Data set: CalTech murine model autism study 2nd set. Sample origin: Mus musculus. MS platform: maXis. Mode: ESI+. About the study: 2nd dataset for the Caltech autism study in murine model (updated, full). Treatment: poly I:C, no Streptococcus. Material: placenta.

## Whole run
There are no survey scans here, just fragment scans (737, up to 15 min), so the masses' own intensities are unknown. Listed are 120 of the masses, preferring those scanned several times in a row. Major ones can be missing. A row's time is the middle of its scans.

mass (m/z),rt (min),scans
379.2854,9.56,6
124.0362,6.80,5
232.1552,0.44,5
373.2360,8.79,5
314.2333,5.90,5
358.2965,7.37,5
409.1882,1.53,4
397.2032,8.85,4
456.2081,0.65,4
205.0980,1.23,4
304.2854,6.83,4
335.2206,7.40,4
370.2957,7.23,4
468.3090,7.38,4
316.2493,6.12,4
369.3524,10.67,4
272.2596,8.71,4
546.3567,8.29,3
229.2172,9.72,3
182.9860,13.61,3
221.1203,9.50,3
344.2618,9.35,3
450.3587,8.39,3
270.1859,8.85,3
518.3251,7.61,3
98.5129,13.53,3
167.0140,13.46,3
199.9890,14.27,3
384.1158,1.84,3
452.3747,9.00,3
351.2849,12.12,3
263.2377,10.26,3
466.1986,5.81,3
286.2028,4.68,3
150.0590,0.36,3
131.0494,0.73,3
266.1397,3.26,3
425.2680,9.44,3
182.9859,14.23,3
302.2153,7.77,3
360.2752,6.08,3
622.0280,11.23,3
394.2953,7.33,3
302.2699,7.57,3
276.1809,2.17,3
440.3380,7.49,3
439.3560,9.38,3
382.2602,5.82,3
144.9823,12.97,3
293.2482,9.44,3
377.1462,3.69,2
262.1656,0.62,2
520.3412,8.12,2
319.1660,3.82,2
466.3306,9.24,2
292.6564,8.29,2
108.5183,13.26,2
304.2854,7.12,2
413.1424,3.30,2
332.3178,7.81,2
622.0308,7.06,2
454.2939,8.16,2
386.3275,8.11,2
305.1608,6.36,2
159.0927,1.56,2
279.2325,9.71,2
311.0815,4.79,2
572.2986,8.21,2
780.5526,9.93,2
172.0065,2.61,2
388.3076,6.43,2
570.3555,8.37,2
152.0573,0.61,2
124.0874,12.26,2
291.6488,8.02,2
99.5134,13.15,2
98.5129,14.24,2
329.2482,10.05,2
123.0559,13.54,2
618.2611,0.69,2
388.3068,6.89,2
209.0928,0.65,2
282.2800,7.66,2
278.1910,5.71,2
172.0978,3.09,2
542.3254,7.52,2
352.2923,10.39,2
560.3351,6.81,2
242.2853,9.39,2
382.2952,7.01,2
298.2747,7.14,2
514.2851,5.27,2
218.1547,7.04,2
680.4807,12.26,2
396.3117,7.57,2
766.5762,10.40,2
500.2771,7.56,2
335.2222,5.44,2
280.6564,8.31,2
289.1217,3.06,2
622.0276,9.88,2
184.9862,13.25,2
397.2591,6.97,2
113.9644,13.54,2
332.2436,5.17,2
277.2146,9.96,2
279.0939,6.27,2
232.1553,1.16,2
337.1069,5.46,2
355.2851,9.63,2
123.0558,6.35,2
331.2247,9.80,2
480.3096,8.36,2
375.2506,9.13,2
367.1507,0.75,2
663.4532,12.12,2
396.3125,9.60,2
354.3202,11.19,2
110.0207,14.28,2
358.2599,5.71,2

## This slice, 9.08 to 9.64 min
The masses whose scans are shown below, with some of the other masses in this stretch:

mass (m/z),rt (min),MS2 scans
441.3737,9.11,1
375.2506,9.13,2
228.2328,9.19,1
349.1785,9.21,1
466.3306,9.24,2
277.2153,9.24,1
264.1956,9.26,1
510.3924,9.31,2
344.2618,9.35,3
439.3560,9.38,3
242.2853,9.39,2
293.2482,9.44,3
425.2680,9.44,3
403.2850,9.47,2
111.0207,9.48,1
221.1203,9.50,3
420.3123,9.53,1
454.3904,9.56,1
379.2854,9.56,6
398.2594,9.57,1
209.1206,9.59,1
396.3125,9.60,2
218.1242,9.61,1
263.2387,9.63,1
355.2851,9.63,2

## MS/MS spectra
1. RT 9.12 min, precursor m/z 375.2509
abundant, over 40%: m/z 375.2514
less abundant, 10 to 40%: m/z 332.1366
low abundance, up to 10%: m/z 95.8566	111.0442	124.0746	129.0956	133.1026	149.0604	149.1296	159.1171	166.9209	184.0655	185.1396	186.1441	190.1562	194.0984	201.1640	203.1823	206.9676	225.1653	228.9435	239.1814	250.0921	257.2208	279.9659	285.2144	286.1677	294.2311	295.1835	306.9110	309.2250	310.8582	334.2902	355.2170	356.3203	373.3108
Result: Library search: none. Formula: undetermined. Small ions: 159.1171 C12H15+, 149.1296 C6H17N2O2+.

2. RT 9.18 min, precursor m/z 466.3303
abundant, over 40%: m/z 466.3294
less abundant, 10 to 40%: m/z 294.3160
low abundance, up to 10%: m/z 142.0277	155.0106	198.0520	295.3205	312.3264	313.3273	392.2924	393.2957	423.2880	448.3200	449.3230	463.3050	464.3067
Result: C23H49NO6P+; most likely C23H48NO6P as [M+H]+. No structure assigned. Estimated probability 0.97.
Possible structures for C23H48NO6P [M+H]+ (probability):
  CCCCCCCCC=CCCCCCCCCNCCOP(=O)(O)OCC(O)CO (in silico) 9%
  something else 91%
Peaks:
  m/z 142.0277 C2H9NO4P+
  m/z 155.0106 C3H8O5P+
  m/z 294.3160 C20H40N+
  m/z 312.3264 C20H42NO+
  m/z 423.2880 C21H44O6P+ loss of C2H5N
  m/z 448.3200 C23H47NO5P+ loss of H2O
  m/z 466.3294 C23H49NO6P+ (precursor)

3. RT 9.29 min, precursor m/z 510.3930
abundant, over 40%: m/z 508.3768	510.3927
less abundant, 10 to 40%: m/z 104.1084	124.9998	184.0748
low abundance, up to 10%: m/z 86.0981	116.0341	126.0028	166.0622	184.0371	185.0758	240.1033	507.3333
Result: The ion is C26H57NO6P+.

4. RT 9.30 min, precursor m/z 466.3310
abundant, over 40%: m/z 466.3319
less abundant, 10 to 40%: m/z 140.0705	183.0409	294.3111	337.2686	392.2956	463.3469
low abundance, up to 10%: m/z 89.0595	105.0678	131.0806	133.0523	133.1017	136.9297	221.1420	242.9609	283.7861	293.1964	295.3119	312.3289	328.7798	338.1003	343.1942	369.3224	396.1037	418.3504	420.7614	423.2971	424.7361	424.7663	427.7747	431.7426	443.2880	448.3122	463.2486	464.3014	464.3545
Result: Best ion formula, uncertain: C23H49NO6P+. This scan alone may not settle the call.

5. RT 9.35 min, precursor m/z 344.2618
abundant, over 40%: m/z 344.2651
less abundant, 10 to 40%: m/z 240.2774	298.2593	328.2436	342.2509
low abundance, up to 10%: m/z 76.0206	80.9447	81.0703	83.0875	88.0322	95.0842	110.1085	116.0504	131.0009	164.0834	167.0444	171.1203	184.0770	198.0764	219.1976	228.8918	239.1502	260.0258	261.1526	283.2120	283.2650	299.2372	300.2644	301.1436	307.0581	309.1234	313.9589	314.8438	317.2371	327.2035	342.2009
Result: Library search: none. Formula: undetermined. Small ions: 116.0504 C8H6N+, 81.0703 C6H9+.

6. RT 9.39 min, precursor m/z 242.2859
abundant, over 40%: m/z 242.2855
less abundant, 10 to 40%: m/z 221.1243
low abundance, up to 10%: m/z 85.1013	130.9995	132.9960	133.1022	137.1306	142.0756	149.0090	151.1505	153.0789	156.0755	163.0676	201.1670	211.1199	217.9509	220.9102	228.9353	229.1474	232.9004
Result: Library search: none. Formula: undetermined. Small ions: 85.1013 C6H13+.

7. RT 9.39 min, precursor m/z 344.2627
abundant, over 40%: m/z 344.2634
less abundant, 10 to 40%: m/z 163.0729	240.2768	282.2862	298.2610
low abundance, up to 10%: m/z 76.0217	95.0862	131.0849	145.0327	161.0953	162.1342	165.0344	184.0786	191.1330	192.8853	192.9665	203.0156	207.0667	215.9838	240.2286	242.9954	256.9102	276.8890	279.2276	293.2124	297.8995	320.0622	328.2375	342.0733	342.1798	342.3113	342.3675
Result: Best ion formula, uncertain: C19H38NO2S+. This scan alone may not settle the call.

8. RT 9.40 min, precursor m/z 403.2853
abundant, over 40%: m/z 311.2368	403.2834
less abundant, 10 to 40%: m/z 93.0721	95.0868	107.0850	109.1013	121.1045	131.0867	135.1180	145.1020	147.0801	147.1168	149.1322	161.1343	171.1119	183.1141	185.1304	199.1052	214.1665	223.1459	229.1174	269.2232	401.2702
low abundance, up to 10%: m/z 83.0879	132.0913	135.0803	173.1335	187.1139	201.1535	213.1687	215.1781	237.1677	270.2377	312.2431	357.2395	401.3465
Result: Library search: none. Formula: undetermined. Small ions: 173.1335 C13H17+, 145.1020 C11H13+, 135.1180 C10H15+, 131.0867 C10H11+, 109.1013 C8H13+.

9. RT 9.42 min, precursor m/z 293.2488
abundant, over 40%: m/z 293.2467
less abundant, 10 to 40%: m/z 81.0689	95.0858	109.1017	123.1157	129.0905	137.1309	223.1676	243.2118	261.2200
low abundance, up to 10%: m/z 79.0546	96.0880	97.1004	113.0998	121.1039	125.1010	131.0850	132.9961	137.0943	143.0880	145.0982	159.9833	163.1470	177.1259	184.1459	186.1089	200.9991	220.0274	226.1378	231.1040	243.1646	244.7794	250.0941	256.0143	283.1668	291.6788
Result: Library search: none. Formula: undetermined. Small ions: 109.1017 C8H13+, 95.0858 C7H11+, 79.0546 C6H7+.

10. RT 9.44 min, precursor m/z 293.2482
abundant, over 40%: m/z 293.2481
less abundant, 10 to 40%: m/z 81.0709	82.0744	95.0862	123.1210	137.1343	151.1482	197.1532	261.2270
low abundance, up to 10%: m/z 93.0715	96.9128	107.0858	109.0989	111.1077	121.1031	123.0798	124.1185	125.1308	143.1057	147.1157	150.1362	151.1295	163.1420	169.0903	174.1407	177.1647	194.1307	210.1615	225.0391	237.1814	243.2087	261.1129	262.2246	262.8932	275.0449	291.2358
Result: The ion is C19H33O2+.

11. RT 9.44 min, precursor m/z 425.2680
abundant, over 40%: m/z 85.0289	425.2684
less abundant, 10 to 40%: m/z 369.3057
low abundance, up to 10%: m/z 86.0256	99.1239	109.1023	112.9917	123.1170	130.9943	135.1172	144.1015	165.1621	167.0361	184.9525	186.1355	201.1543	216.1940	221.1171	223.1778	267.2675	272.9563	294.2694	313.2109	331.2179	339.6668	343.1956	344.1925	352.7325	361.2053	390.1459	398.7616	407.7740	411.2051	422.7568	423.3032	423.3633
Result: C20H42O7P+; most likely C20H41O7P as [M+H]+. No structure assigned. This scan alone may not settle the call. Estimated probability 0.71.
Possible structures for C20H41O7P [M+H]+ (probability):
  CCCCCCCCCCCCCCCC(=O)OCC(O)COP(=O)(O)OC 39%
  (4-hexadecanoyloxy-1,1-dihydroxybutyl)phosphonic acid, CCCCCCCCCCCCCCCC(=O)OCCCC(O)(O)P(=O)(O)O 4%
  something else 57%
Peaks:
  m/z 85.0289 C4H5O2+
  m/z 425.2684 C20H42O7P+ (precursor)

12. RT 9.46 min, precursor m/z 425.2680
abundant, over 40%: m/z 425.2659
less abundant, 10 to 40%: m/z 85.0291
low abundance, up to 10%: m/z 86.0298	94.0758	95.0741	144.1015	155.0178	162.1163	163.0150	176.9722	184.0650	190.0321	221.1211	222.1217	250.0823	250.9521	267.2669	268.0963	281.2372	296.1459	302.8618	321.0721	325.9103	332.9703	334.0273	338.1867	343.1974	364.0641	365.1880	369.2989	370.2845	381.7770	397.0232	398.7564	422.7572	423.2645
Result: C20H42O7P+; most likely C20H41O7P as [M+H]+. No structure assigned. This scan alone may not settle the call. Estimated probability 0.71.
Possible structures for C20H41O7P [M+H]+ (probability):
  CCCCCCCCCCCCCCCC(=O)OCC(O)COP(=O)(O)OC 39%
  (4-hexadecanoyloxy-1,1-dihydroxybutyl)phosphonic acid, CCCCCCCCCCCCCCCC(=O)OCCCC(O)(O)P(=O)(O)O 4%
  something else 57%
Peaks:
  m/z 85.0291 C4H5O2+
  m/z 425.2659 C20H42O7P+ (precursor)

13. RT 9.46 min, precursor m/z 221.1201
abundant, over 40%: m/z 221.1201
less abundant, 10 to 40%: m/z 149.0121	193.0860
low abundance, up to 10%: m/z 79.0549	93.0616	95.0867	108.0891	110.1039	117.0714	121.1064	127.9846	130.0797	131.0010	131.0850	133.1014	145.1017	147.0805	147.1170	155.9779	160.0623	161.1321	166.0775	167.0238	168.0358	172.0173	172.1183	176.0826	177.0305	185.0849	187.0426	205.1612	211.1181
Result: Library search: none. Formula: undetermined.

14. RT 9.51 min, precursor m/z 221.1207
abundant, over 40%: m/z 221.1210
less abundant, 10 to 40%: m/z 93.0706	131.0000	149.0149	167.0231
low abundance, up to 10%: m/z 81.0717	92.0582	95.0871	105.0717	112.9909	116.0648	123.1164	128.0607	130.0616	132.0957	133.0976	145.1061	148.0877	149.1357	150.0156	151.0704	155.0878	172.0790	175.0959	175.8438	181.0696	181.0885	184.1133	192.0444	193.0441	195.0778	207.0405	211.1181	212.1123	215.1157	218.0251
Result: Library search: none. Formula: undetermined.

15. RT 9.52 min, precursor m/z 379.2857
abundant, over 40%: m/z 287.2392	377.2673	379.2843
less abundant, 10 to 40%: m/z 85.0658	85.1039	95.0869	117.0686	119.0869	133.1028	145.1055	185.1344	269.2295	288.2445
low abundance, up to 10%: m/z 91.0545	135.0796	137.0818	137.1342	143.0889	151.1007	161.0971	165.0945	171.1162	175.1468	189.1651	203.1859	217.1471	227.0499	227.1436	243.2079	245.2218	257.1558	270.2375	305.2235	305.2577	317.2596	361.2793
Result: A weak lead: MG 20:4, C23H38O4, [M+H]+.

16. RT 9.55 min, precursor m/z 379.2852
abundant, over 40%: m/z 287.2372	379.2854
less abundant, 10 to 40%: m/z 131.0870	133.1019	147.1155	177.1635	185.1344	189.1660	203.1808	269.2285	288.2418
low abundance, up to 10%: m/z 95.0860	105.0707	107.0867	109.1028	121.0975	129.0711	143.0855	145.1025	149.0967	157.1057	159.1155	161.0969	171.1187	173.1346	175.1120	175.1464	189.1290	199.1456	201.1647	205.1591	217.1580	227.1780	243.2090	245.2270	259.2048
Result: C23H39O4+; most likely C23H38O4 as [M+H]+. No structure assigned. Estimated probability 0.96.
Peaks:
  m/z 95.0860 C7H11+
  m/z 105.0707 C8H9+
  m/z 107.0867 C8H11+
  m/z 129.0711 C10H9+
  m/z 131.0870 C10H11+
  m/z 133.1019 C10H13+
  m/z 143.0855 C11H11+
  m/z 145.1025 C11H13+
  m/z 149.0967 C10H13O+
  m/z 161.0969 C11H13O+
  m/z 175.1120 C12H15O+
  m/z 189.1290 C13H17O+
  m/z 201.1647 C15H21+
  m/z 203.1808 C15H23+
  m/z 205.1591 C14H21O+
  m/z 245.2270 C18H29+
  m/z 269.2285 C20H29+
  m/z 287.2372 C20H31O+ loss of C3H8O3
  m/z 379.2854 C23H39O4+ (precursor)

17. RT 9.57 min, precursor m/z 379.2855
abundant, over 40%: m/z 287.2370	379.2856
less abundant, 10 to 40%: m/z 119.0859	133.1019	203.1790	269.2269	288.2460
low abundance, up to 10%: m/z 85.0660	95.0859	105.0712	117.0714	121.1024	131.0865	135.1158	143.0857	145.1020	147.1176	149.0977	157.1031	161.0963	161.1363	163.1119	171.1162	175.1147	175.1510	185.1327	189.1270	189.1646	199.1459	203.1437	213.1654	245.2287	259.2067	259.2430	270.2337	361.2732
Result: The ion is C23H39O4+.

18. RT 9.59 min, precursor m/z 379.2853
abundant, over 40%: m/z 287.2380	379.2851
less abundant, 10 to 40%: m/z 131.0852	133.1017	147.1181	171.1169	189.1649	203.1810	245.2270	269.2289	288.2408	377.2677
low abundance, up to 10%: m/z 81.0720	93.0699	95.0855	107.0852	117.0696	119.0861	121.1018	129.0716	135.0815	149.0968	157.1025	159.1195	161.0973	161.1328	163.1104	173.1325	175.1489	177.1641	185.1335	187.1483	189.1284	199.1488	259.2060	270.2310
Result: Likely the lipid MG 20:4 (C23H38O4, [M+H]+). Estimated probability 0.81.
Peaks:
  m/z 93.0699 C7H9+
  m/z 95.0855 C7H11+
  m/z 107.0852 C8H11+
  m/z 117.0696 C9H9+
  m/z 119.0861 C9H11+
  m/z 121.1018 C9H13+
  m/z 131.0852 C10H11+
  m/z 133.1017 C10H13+
  m/z 135.0815 C9H11O+
  m/z 147.1181 C11H15+
  m/z 149.0968 C10H13O+
  m/z 157.1025 C12H13+
  m/z 161.0973 C11H13O+
  m/z 161.1328 C12H17+
  m/z 171.1169 C13H15+
  m/z 173.1325 C13H17+
  m/z 175.1489 C13H19+
  m/z 177.1641 C13H21+
  m/z 185.1335 C14H17+
  m/z 187.1483 C14H19+
  m/z 189.1284 C13H17O+
  m/z 189.1649 C14H21+
  m/z 199.1488 C15H19+
  m/z 203.1810 C15H23+
  m/z 245.2270 C18H29+
  m/z 259.2060 C18H27O+
  m/z 287.2380 C20H31O+ loss of C3H8O3
  m/z 379.2851 C23H39O4+ (precursor)

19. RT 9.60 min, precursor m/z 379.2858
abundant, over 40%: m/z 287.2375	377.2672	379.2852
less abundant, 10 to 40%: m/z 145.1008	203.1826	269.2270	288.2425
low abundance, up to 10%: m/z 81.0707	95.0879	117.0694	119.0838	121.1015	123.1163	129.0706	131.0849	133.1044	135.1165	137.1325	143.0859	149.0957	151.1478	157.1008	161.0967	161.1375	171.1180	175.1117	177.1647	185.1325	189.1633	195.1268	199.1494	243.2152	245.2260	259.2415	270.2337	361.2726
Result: The ion is C23H39O4+. This scan alone may not settle the call.

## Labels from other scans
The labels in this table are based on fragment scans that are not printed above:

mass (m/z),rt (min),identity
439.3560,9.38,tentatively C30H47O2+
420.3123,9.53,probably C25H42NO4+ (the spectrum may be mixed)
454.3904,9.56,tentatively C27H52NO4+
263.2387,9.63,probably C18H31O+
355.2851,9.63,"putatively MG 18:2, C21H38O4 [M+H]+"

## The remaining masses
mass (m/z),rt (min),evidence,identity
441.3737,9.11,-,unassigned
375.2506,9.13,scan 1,unassigned
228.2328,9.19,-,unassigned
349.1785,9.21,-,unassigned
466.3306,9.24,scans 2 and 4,probably C23H48NO6P [M+H]+
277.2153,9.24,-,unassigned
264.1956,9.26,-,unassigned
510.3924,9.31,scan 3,probably C26H57NO6P+
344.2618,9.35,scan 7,tentatively C19H38NO2S+
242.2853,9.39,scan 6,unassigned
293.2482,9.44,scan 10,probably C19H33O2+
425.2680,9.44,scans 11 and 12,probably C20H41O7P [M+H]+
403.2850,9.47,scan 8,unassigned
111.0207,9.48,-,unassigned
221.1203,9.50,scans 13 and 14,unassigned
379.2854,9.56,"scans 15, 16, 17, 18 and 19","likely MG 20:4, C23H38O4 [M+H]+"
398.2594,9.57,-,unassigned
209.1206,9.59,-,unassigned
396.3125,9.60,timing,probably [M+NH4]+ of the molecule that gives 379.2854 (likely MG 20:4)
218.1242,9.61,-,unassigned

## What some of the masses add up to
- At 9.56 min, 2 masses probably come from one molecule, likely MG 20:4 (C23H38O4): 379.2854 [M+H]+ and 396.3125 [M+NH4]+.